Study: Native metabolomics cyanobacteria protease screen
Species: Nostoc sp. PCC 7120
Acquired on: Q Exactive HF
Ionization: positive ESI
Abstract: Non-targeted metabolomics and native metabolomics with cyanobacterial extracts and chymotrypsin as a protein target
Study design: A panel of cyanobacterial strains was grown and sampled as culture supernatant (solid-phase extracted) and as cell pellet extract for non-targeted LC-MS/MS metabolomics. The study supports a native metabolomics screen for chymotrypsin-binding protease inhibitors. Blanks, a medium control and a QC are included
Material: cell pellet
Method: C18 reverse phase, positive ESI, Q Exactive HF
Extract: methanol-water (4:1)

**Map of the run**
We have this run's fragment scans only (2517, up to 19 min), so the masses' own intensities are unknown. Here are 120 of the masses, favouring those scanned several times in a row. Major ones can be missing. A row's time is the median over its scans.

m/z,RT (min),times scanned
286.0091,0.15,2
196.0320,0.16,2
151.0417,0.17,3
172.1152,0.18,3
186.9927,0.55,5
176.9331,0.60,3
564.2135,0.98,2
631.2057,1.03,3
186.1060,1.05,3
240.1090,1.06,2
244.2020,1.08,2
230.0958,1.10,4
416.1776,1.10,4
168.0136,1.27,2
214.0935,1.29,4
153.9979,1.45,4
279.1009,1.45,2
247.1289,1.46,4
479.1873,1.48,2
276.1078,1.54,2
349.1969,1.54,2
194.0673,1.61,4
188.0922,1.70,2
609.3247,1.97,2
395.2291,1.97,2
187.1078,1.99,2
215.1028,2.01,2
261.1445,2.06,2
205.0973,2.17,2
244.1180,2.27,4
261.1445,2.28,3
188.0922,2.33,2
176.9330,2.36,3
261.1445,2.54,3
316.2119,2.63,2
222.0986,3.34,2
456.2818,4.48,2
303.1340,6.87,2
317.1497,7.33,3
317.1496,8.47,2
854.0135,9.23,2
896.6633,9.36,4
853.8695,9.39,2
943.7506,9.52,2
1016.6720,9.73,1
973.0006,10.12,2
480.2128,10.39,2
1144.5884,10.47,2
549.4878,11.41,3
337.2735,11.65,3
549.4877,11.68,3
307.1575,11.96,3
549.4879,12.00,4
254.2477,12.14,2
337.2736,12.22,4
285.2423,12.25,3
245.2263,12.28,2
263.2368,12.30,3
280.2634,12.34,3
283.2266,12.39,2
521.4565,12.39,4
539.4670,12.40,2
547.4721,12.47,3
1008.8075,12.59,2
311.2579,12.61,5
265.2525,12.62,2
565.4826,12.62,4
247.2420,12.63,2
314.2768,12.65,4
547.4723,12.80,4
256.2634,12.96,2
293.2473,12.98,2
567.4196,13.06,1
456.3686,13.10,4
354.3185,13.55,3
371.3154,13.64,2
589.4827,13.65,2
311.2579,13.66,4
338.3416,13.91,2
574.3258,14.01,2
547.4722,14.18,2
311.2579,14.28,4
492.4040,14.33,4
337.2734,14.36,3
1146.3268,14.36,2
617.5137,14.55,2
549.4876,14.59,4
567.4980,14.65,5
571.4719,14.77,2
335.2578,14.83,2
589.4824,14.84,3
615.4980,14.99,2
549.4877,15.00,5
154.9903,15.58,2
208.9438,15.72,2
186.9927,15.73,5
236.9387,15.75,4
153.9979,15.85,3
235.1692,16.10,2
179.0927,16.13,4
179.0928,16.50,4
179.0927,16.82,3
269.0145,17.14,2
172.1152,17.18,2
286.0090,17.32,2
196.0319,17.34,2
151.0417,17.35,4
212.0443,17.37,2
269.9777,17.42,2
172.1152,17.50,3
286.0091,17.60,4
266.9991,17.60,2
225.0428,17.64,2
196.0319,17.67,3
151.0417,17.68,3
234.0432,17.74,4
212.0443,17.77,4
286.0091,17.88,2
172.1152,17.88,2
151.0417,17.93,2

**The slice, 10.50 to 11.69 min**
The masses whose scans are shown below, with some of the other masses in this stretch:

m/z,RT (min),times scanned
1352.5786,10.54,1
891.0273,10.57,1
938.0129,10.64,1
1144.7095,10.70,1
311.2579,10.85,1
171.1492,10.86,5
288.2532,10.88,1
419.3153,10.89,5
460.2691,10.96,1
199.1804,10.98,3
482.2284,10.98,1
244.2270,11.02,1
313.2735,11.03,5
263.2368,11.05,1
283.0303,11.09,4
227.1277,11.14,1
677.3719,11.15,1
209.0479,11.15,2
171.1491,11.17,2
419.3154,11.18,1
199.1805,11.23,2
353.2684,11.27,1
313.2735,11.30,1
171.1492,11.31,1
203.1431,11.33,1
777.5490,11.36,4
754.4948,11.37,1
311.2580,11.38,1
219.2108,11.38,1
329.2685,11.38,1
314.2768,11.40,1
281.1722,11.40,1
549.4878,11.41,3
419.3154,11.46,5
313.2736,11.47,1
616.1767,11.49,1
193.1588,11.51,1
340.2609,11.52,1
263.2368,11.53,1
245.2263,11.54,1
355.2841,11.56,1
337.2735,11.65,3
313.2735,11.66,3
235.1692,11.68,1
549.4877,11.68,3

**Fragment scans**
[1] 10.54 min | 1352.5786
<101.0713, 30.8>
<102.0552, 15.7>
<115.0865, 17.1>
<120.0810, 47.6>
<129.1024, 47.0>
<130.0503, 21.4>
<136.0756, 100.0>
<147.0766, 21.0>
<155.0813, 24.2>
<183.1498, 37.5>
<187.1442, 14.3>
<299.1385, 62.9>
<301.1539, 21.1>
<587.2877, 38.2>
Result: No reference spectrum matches. No formula scored well. Low-mass fragments fit 147.0766 C5H11N2O3+, 130.0503 C5H8NO3+, 129.1024 C6H13N2O+, 120.0810 C8H10N+, 102.0552 C4H8NO2+, 101.0713 C4H9N2O+.

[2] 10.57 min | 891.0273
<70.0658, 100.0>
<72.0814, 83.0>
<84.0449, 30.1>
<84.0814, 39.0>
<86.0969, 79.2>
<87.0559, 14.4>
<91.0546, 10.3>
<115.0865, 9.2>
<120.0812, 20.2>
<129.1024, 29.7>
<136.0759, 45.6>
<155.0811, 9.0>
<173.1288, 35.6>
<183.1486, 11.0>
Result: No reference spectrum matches. No formula scored well. Low-mass fragments fit 173.1288 C8H17N2O2+, 136.0759 C8H10NO+, 129.1024 C6H13N2O+, 120.0812 C8H10N+, 115.0865 C5H11N2O+, 91.0546 C7H7+, 87.0559 C3H7N2O+, 86.0969 C5H12N+, 84.0814 C5H10N+, 84.0449 C4H6NO+, 72.0814 C4H10N+, 70.0658 C4H8N+.

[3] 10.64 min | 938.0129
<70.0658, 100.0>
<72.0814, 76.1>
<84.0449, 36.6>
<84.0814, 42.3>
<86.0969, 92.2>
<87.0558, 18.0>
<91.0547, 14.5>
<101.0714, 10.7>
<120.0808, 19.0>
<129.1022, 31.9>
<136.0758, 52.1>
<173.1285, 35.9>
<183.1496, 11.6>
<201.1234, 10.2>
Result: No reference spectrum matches. No formula scored well. Low-mass fragments fit 173.1285 C8H17N2O2+, 136.0758 C8H10NO+, 129.1022 C6H13N2O+, 120.0808 C8H10N+, 101.0714 C4H9N2O+, 91.0547 C7H7+, 87.0558 C3H7N2O+, 86.0969 C5H12N+, 84.0814 C5H10N+, 84.0449 C4H6NO+, 72.0814 C4H10N+, 70.0658 C4H8N+.

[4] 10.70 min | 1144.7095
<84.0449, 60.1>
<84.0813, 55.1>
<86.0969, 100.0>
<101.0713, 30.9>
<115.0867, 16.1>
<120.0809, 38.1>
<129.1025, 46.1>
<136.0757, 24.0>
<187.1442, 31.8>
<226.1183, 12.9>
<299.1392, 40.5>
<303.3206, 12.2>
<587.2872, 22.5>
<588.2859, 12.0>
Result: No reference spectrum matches. No formula scored well. Low-mass fragments fit 136.0757 C8H10NO+, 129.1025 C6H13N2O+, 120.0809 C8H10N+, 115.0867 C5H11N2O+, 101.0713 C4H9N2O+, 86.0969 C5H12N+, 84.0813 C5H10N+, 84.0449 C4H6NO+.

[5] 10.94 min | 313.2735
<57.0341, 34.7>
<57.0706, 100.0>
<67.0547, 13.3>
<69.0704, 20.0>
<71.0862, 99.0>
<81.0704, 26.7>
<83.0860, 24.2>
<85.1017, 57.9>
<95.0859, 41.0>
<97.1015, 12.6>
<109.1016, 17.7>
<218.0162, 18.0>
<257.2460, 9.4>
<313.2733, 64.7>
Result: Probably MG 16:0, C19H38O4, as [M+H-H2O]+. (p = 0.84).
Peak assignments:
  57.0341 C3H5O+
  57.0706 C4H9+
  67.0547 C5H7+
  69.0704 C5H9+
  71.0862 C5H11+
  81.0704 C6H9+
  83.0860 C6H11+
  85.1017 C6H13+
  95.0859 C7H11+
  97.1015 C7H13+
  109.1016 C8H13+
  313.2733 C19H37O3+ precursor

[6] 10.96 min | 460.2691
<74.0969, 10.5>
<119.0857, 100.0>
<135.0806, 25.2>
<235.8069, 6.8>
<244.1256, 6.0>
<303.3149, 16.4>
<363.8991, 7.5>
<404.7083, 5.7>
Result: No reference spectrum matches. Tentative formulas, best first: C26H38NO6+, score 0.68. Assuming C26H38NO6+: fragment formulas: 135.0806 C9H11O+, 119.0857 C9H11+, 74.0969 C4H12N+.

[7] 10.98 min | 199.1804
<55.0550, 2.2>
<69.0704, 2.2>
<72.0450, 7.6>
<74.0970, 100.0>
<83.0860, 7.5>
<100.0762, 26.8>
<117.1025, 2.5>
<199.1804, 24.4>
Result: C11H23N2O+; most likely C11H22N2O as [M+H]+. No structure assigned. (p = 0.96). Likely class: Organic carbonic acids and derivatives.
Peak assignments:
  72.0450 C3H6NO+ loss of C8H17N
  74.0970 C4H12N+ loss of C7H11NO
  83.0860 C6H11+ loss of C5H12N2O
  100.0762 C5H10NO+ loss of C6H13N
  199.1804 C11H23N2O+ precursor
Possible structures for C11H22N2O [M+H]+ (probability):
  0.20 3-cyclohexyl-1,1-diethylurea, CCN(CC)C(=O)NC1CCCCC1
  0.80 none of these

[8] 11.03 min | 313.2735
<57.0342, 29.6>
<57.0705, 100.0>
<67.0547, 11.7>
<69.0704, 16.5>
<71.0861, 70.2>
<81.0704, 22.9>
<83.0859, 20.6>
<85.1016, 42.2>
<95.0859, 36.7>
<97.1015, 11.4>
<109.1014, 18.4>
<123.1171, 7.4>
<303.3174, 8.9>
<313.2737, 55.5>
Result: Ion formula C19H37O3+; adduct and structure open. (p = 1.00). Likely class: Glycerolipids.
Peak assignments:
  57.0342 C3H5O+
  57.0705 C4H9+
  67.0547 C5H7+
  69.0704 C5H9+
  71.0861 C5H11+
  81.0704 C6H9+
  83.0859 C6H11+
  85.1016 C6H13+
  95.0859 C7H11+
  97.1015 C7H13+
  109.1014 C8H13+
  123.1171 C9H15+ loss of C10H22O3
  313.2737 C19H37O3+ precursor

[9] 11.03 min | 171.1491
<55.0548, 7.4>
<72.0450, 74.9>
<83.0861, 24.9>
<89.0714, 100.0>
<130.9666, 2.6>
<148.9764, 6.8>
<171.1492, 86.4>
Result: C9H19N2O+; most likely C9H18N2O as [M+H]+. No structure assigned. (p = 0.91).
Peak assignments:
  55.0548 C4H7+ loss of C5H12N2O
  72.0450 C3H6NO+ loss of C6H13N
  83.0861 C6H11+ loss of C3H8N2O
  89.0714 C3H9N2O+ loss of C6H10
  171.1492 C9H19N2O+ precursor
Possible structures for C9H18N2O [M+H]+ (probability):
  0.28 3-Cyclohexyl-1,1-dimethylurea, CN(C)C(=O)NC1CCCCC1
  0.72 none of these

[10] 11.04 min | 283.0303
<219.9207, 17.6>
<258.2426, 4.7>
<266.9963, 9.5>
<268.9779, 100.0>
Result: Likely inorganic or metal-containing ion. (p = 0.65)

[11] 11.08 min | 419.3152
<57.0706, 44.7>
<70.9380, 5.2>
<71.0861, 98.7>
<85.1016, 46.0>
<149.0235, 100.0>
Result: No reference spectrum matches. Tentative formulas, best first: C26H43O4+, score 0.80. Assuming C26H43O4+: assigned ions: 149.0235 C8H5O3+, 85.1016 C6H13+, 71.0861 C5H11+, 57.0706 C4H9+.

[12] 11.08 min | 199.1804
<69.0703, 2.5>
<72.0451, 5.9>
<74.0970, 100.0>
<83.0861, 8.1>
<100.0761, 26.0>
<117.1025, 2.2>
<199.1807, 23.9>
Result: C11H23N2O+; most likely C11H22N2O as [M+H]+. No structure assigned. (p = 0.96). Likely class: Organic carbonic acids and derivatives.
Peak assignments:
  72.0451 C3H6NO+ loss of C8H17N
  74.0970 C4H12N+ loss of C7H11NO
  83.0861 C6H11+ loss of C5H12N2O
  100.0761 C5H10NO+ loss of C6H13N
  199.1807 C11H23N2O+ precursor
Possible structures for C11H22N2O [M+H]+ (probability):
  0.20 3-cyclohexyl-1,1-diethylurea, CCN(CC)C(=O)NC1CCCCC1
  0.80 none of these

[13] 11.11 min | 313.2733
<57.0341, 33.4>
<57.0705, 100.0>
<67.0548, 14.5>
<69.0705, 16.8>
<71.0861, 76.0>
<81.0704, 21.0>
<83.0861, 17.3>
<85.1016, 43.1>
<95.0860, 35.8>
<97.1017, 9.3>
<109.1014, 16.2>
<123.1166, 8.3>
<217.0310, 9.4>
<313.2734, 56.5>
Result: Probably MG 16:0, C19H38O4, as [M+H-H2O]+. (p = 0.84).
Peak assignments:
  57.0341 C3H5O+
  57.0705 C4H9+
  67.0548 C5H7+
  69.0705 C5H9+
  71.0861 C5H11+
  81.0704 C6H9+
  83.0861 C6H11+
  85.1016 C6H13+
  95.0860 C7H11+
  97.1017 C7H13+
  109.1014 C8H13+
  123.1166 C9H15+ loss of C10H22O3
  313.2734 C19H37O3+ precursor

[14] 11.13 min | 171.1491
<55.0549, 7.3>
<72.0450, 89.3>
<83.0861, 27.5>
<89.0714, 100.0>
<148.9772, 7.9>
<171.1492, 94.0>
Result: C9H19N2O+; most likely C9H18N2O as [M+H]+. No structure assigned. (p = 0.91).
Peak assignments:
  55.0549 C4H7+ loss of C5H12N2O
  72.0450 C3H6NO+ loss of C6H13N
  83.0861 C6H11+ loss of C3H8N2O
  89.0714 C3H9N2O+ loss of C6H10
  171.1492 C9H19N2O+ precursor
Possible structures for C9H18N2O [M+H]+ (probability):
  0.28 3-Cyclohexyl-1,1-dimethylurea, CN(C)C(=O)NC1CCCCC1
  0.72 none of these

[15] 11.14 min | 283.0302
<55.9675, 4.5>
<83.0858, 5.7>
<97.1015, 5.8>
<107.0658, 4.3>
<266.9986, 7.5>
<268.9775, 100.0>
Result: Likely inorganic or metal-containing ion. A better scan would help confirm this. (p = 0.78)

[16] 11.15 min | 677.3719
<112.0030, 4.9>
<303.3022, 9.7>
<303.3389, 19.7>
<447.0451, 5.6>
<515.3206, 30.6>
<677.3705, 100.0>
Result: Ion formula probably C31H58NaO14+.
Peak assignments:
  515.3206 C25H48NaO9+ loss of C6H10O5
  677.3705 C31H58NaO14+ precursor

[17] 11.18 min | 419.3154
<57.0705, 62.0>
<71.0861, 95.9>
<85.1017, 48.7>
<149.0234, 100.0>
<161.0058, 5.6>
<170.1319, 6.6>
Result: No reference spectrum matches. No formula scored well. Low-mass fragments fit 149.0234 C8H5O3+, 85.1017 C6H13+, 71.0861 C5H11+.

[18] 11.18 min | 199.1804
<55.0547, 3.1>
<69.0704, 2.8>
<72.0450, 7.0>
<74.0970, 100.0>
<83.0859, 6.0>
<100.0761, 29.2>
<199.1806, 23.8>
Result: C11H23N2O+; most likely C11H22N2O as [M+H]+. No structure assigned. (p = 0.96). Likely class: Organic carbonic acids and derivatives.
Peak assignments:
  72.0450 C3H6NO+ loss of C8H17N
  74.0970 C4H12N+ loss of C7H11NO
  83.0859 C6H11+ loss of C5H12N2O
  100.0761 C5H10NO+ loss of C6H13N
  199.1806 C11H23N2O+ precursor
Possible structures for C11H22N2O [M+H]+ (probability):
  0.20 3-cyclohexyl-1,1-diethylurea, CCN(CC)C(=O)NC1CCCCC1
  0.80 none of these

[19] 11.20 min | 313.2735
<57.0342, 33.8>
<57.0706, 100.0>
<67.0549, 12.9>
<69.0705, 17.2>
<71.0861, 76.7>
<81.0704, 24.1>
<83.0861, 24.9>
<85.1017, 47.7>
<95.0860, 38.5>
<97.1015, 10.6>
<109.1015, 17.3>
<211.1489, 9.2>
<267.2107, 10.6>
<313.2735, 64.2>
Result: Probably MG 16:0, C19H38O4, as [M+H-H2O]+. (p = 0.83).
Peak assignments:
  57.0342 C3H5O+
  57.0706 C4H9+
  67.0549 C5H7+
  69.0705 C5H9+
  71.0861 C5H11+
  81.0704 C6H9+
  83.0861 C6H11+
  85.1017 C6H13+
  95.0860 C7H11+
  97.1015 C7H13+
  109.1015 C8H13+
  313.2735 C19H37O3+ precursor

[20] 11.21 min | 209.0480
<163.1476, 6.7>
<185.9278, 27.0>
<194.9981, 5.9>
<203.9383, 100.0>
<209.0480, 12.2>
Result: Likely inorganic or metal-containing ion. (p = 0.80)

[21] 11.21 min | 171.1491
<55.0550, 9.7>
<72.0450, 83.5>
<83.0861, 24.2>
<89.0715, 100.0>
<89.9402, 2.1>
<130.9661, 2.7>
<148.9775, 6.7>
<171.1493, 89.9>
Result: C9H19N2O+; most likely C9H18N2O as [M+H]+. No structure assigned. (p = 0.90).
Peak assignments:
  55.0550 C4H7+ loss of C5H12N2O
  72.0450 C3H6NO+ loss of C6H13N
  83.0861 C6H11+ loss of C3H8N2O
  89.0715 C3H9N2O+ loss of C6H10
  171.1493 C9H19N2O+ precursor
Possible structures for C9H18N2O [M+H]+ (probability):
  0.28 3-Cyclohexyl-1,1-dimethylurea, CN(C)C(=O)NC1CCCCC1
  0.72 none of these

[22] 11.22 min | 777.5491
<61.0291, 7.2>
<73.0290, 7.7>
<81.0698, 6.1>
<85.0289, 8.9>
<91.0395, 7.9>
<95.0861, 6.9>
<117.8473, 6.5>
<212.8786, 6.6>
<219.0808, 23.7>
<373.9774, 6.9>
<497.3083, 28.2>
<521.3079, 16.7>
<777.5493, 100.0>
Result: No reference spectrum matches. No formula scored well. Low-mass fragments fit 95.0861 C7H11+, 91.0395 C3H7O3+, 85.0289 C4H5O2+, 81.0698 C6H9+, 73.0290 C3H5O2+.

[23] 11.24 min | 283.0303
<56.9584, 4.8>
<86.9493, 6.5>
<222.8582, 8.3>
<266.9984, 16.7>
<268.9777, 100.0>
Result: Likely inorganic or metal-containing ion. (p = 0.65)

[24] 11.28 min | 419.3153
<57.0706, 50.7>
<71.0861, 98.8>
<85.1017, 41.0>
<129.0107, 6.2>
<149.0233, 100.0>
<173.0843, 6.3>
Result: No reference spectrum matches. No formula scored well. Low-mass fragments fit 85.1017 C6H13+, 71.0861 C5H11+.

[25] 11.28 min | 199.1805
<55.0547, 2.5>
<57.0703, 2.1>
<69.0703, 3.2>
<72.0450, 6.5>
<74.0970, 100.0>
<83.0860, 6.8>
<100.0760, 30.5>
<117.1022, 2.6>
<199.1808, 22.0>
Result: C11H23N2O+; most likely C11H22N2O as [M+H]+. No structure assigned. (p = 0.96). Likely class: Organic carbonic acids and derivatives.
Peak assignments:
  72.0450 C3H6NO+ loss of C8H17N
  74.0970 C4H12N+ loss of C7H11NO
  83.0860 C6H11+ loss of C5H12N2O
  100.0760 C5H10NO+ loss of C6H13N
  199.1808 C11H23N2O+ precursor
Possible structures for C11H22N2O [M+H]+ (probability):
  0.20 3-cyclohexyl-1,1-diethylurea, CCN(CC)C(=O)NC1CCCCC1
  0.80 none of these

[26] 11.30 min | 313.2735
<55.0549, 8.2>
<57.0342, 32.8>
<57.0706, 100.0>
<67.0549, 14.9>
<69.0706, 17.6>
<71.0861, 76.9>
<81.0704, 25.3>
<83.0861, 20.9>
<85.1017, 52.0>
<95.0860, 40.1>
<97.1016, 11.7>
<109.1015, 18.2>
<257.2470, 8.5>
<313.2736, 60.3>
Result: Probably MG 16:0, C19H38O4, as [M+H-H2O]+. (p = 0.84).
Peak assignments:
  55.0549 C4H7+
  57.0342 C3H5O+
  57.0706 C4H9+
  67.0549 C5H7+
  69.0706 C5H9+
  71.0861 C5H11+
  81.0704 C6H9+
  83.0861 C6H11+
  85.1017 C6H13+
  95.0860 C7H11+
  97.1016 C7H13+
  109.1015 C8H13+
  313.2736 C19H37O3+ precursor

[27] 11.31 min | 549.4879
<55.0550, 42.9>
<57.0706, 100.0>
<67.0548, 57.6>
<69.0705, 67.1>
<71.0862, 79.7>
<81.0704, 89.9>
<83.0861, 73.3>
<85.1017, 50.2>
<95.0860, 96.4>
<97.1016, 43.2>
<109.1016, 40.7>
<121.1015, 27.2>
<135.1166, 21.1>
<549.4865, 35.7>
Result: C35H65O4+; most likely C35H66O5 as [M+H-H2O]+. No structure assigned. (p = 0.97). Likely class: Glycerolipids.
Peak assignments:
  55.0550 C4H7+
  57.0706 C4H9+
  67.0548 C5H7+
  69.0705 C5H9+
  71.0862 C5H11+
  81.0704 C6H9+
  83.0861 C6H11+
  85.1017 C6H13+
  95.0860 C7H11+
  97.1016 C7H13+
  109.1016 C8H13+
  121.1015 C9H13+
  135.1166 C10H15+
  549.4865 C35H65O4+ precursor

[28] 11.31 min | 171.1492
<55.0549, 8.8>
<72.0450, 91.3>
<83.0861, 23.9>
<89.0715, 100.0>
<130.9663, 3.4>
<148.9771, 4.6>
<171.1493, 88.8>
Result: C9H19N2O+; most likely C9H18N2O as [M+H]+. No structure assigned. (p = 0.91).
Peak assignments:
  55.0549 C4H7+ loss of C5H12N2O
  72.0450 C3H6NO+ loss of C6H13N
  83.0861 C6H11+ loss of C3H8N2O
  89.0715 C3H9N2O+ loss of C6H10
  171.1493 C9H19N2O+ precursor
Possible structures for C9H18N2O [M+H]+ (probability):
  0.28 3-Cyclohexyl-1,1-dimethylurea, CN(C)C(=O)NC1CCCCC1
  0.72 none of these

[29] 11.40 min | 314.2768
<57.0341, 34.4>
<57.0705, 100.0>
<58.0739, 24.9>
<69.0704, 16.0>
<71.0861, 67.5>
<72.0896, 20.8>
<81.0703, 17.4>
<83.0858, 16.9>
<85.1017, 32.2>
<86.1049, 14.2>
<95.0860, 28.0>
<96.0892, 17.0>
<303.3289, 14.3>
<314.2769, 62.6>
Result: A weak lead: MG 16:0, C19H38O4, [M+H-H2O]+. The selected precursor is its M+1 isotope peak. (p = 0.69)

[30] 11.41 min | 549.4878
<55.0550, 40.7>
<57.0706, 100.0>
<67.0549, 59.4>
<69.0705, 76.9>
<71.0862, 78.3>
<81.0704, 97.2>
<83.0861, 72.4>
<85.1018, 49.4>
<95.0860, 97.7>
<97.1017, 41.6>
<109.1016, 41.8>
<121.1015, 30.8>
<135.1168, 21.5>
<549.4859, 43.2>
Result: C35H65O4+; most likely C35H66O5 as [M+H-H2O]+. No structure assigned. (p = 0.97).
Peak assignments:
  55.0550 C4H7+
  57.0706 C4H9+
  67.0549 C5H7+
  69.0705 C5H9+
  71.0862 C5H11+
  81.0704 C6H9+
  83.0861 C6H11+
  85.1018 C6H13+
  95.0860 C7H11+
  97.1017 C7H13+
  109.1016 C8H13+
  121.1015 C9H13+
  135.1168 C10H15+
  549.4859 C35H65O4+ precursor

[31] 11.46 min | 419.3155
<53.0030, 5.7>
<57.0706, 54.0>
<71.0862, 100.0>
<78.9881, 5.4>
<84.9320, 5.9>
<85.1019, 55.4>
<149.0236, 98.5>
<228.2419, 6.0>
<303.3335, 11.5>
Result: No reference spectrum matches. Tentative formulas, best first: C26H43O4+, score 0.84. If right, neutral C26H42O4, [M+H]+. Assuming C26H43O4+: peaks explained: 149.0236 C8H5O3+, 85.1019 C6H13+, 71.0862 C5H11+, 57.0706 C4H9+, 53.0030 C3HO+.

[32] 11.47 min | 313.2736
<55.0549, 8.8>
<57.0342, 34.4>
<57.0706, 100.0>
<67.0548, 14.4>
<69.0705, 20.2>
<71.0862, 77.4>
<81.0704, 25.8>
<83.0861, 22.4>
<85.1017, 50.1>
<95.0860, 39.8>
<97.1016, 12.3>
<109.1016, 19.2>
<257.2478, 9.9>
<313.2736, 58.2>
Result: Probably MG 16:0, C19H38O4, as [M+H-H2O]+. (p = 0.84).
Peak assignments:
  55.0549 C4H7+
  57.0342 C3H5O+
  57.0706 C4H9+
  67.0548 C5H7+
  69.0705 C5H9+
  71.0862 C5H11+
  81.0704 C6H9+
  83.0861 C6H11+
  85.1017 C6H13+
  95.0860 C7H11+
  97.1016 C7H13+
  109.1016 C8H13+
  257.2478 C16H33O2+ loss of C3H4O
  313.2736 C19H37O3+ precursor

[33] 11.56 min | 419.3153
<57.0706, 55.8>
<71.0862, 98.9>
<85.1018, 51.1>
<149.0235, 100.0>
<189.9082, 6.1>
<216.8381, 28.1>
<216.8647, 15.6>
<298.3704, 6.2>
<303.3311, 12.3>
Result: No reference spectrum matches. No formula scored well. Low-mass fragments fit 149.0235 C8H5O3+, 85.1018 C6H13+, 71.0862 C5H11+.

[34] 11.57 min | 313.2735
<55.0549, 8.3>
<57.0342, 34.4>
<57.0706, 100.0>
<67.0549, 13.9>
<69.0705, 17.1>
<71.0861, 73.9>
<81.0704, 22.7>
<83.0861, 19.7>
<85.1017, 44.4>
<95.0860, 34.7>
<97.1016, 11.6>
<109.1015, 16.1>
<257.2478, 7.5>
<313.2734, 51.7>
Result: Probably MG 16:0, C19H38O4, as [M+H-H2O]+. (p = 0.84).
Peak assignments:
  55.0549 C4H7+
  57.0342 C3H5O+
  57.0706 C4H9+
  67.0549 C5H7+
  69.0705 C5H9+
  71.0861 C5H11+
  81.0704 C6H9+
  83.0861 C6H11+
  85.1017 C6H13+
  95.0860 C7H11+
  97.1016 C7H13+
  109.1015 C8H13+
  257.2478 C16H33O2+ loss of C3H4O
  313.2734 C19H37O3+ precursor

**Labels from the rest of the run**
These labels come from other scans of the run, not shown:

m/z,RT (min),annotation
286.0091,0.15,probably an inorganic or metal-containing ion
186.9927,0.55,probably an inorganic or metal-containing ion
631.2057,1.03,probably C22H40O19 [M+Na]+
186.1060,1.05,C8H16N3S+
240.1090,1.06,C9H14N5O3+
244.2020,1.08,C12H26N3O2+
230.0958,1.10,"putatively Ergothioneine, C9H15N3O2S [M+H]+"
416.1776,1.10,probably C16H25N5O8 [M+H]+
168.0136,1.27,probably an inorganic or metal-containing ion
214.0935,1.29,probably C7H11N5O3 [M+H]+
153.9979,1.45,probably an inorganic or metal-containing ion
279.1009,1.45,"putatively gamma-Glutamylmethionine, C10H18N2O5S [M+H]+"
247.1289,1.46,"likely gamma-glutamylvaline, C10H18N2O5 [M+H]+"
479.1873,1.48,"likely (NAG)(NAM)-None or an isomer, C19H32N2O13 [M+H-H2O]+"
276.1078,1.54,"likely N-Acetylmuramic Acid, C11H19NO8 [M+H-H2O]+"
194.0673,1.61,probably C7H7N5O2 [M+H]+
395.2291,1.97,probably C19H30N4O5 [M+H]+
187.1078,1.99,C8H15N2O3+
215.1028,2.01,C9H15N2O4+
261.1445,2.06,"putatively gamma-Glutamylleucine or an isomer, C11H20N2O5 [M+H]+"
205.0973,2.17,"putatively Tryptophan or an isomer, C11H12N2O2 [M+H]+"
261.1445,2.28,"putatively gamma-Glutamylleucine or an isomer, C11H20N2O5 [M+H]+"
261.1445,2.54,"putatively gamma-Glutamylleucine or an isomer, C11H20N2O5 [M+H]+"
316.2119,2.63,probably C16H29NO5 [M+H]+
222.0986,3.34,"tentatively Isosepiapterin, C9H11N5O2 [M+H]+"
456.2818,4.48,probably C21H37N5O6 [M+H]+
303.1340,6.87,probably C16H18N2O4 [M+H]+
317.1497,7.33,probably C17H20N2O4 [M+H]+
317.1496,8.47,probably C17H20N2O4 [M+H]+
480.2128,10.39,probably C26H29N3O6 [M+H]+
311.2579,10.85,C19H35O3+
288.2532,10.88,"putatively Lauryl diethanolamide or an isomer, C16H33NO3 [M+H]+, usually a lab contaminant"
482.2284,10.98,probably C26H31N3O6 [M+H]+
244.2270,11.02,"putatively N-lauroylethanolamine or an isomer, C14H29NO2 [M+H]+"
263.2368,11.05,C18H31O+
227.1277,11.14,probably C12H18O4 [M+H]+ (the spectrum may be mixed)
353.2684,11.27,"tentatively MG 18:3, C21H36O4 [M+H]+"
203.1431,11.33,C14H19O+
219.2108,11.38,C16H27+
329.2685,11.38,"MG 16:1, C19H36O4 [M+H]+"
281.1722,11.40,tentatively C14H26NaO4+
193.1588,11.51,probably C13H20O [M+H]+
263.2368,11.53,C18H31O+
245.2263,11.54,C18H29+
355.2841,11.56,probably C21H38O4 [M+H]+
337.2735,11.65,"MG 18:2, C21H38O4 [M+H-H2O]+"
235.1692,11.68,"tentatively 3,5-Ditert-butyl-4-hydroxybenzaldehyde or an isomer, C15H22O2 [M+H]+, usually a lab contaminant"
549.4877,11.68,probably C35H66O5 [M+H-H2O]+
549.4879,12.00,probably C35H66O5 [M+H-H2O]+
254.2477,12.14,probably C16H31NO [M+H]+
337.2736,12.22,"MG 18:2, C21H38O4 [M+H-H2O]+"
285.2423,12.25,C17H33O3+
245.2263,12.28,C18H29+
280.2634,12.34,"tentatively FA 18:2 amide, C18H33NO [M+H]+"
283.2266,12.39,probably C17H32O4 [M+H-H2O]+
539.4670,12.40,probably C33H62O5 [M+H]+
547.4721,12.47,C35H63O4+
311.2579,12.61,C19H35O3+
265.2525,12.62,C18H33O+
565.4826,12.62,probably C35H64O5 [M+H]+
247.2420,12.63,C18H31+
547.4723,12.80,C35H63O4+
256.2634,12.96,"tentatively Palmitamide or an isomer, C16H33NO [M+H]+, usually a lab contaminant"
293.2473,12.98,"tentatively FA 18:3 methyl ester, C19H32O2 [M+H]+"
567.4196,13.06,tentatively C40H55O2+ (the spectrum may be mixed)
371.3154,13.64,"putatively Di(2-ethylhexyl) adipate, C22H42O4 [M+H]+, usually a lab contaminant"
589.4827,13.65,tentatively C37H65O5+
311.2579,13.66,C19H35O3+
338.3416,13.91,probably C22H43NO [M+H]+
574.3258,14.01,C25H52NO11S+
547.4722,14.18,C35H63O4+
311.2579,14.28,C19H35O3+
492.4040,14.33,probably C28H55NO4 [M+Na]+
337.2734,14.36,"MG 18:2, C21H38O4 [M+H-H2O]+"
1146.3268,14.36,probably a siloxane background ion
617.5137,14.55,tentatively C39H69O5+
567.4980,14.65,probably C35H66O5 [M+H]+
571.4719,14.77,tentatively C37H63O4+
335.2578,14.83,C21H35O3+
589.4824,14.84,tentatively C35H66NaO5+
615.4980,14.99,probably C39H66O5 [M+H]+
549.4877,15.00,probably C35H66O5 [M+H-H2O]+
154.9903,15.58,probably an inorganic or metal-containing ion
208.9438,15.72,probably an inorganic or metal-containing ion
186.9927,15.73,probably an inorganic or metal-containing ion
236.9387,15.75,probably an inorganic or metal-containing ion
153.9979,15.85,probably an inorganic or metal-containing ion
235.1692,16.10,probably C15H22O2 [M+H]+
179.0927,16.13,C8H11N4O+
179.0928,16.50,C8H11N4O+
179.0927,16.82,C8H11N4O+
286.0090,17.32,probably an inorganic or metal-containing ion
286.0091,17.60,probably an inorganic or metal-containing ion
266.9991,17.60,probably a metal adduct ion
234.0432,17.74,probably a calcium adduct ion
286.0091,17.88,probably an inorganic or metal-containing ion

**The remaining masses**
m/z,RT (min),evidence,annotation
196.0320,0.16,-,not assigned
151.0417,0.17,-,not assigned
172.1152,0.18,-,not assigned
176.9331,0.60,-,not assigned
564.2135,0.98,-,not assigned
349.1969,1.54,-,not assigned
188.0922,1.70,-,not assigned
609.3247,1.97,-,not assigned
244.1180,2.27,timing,probably [M+H-NH3]+ of the molecule that gives 261.1445 (putatively gamma-Glutamylleucine or an isomer)
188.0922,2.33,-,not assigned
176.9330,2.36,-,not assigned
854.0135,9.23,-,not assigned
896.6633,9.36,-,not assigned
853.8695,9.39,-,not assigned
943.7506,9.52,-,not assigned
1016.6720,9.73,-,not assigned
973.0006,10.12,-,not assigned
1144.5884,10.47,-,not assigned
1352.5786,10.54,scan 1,not assigned
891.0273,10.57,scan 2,not assigned
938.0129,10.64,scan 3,not assigned
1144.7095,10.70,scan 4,not assigned
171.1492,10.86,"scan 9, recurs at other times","probably C9H18N2O [M+H]+ (perhaps background, or a peak's tail)"
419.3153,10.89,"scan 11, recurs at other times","not assigned (perhaps background, or a peak's tail)"
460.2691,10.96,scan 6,not assigned
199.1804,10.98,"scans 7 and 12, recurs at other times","probably C11H22N2O [M+H]+ (perhaps background, or a peak's tail)"
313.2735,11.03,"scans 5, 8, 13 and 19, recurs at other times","likely MG 16:0, C19H38O4 [M+H-H2O]+ (perhaps background, or a peak's tail)"
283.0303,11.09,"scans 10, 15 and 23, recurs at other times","probably an inorganic or metal-containing ion (perhaps background, or a peak's tail)"
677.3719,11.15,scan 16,tentatively C31H58NaO14+
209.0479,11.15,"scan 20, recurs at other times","probably an inorganic or metal-containing ion (perhaps background, or a peak's tail)"
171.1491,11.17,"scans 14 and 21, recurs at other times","probably C9H18N2O [M+H]+ (perhaps background, or a peak's tail)"
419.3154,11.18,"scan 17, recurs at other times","not assigned (perhaps background, or a peak's tail)"
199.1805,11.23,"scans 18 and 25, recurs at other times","probably C11H22N2O [M+H]+ (perhaps background, or a peak's tail)"
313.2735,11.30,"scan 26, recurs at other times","likely MG 16:0, C19H38O4 [M+H-H2O]+ (perhaps background, or a peak's tail)"
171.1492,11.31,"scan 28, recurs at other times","probably C9H18N2O [M+H]+ (perhaps background, or a peak's tail)"
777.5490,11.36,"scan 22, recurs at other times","not assigned (perhaps background, or a peak's tail)"
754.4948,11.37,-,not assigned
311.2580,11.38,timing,probably [M+H-H2O]+ of the molecule that gives 329.2685 (MG 16:1)
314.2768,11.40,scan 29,perhaps an isotope peak of C19H37O3+
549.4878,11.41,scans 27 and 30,probably C35H66O5 [M+H-H2O]+
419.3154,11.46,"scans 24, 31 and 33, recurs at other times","not assigned (perhaps background, or a peak's tail)"
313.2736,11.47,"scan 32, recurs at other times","likely MG 16:0, C19H38O4 [M+H-H2O]+ (perhaps background, or a peak's tail)"
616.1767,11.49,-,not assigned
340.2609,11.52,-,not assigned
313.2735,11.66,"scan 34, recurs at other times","likely MG 16:0, C19H38O4 [M+H-H2O]+ (perhaps background, or a peak's tail)"
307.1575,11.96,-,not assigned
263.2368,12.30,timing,probably [M+H-NH3]+ of the molecule that gives 280.2634 (tentatively FA 18:2 amide)
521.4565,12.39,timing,probably [M+H-H2O]+ of the molecule that gives 539.4670 (C33H62O5)
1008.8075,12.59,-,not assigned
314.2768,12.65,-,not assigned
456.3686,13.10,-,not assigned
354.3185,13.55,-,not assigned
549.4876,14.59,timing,probably [M+H-H2O]+ of the molecule that gives 567.4980 (C35H66O5)
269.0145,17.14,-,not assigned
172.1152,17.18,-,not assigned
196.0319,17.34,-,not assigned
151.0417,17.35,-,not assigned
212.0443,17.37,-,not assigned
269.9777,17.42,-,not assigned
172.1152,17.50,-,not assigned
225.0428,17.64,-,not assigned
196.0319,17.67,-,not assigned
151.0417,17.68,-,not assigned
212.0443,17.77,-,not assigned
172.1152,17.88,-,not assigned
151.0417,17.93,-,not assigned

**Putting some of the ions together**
- At 2.28 min, 2 masses probably come from one molecule, putatively gamma-Glutamylleucine or an isomer (C11H20N2O5): 261.1445 [M+H]+ and 244.1180 [M+H-NH3]+.
- At 11.38 min, 2 masses probably come from one molecule, MG 16:1 (C19H36O4): 329.2685 [M+H]+ and 311.2580 [M+H-H2O]+.
- At 12.34 min, 2 masses probably come from one molecule, tentatively FA 18:2 amide (C18H33NO): 280.2634 [M+H]+ and 263.2368 [M+H-NH3]+.
- At 12.40 min, 2 masses probably come from one molecule, C33H62O5: 539.4670 [M+H]+ and 521.4565 [M+H-H2O]+.
- At 14.65 min, 2 masses probably come from one molecule, C35H66O5: 567.4980 [M+H]+ and 549.4876 [M+H-H2O]+.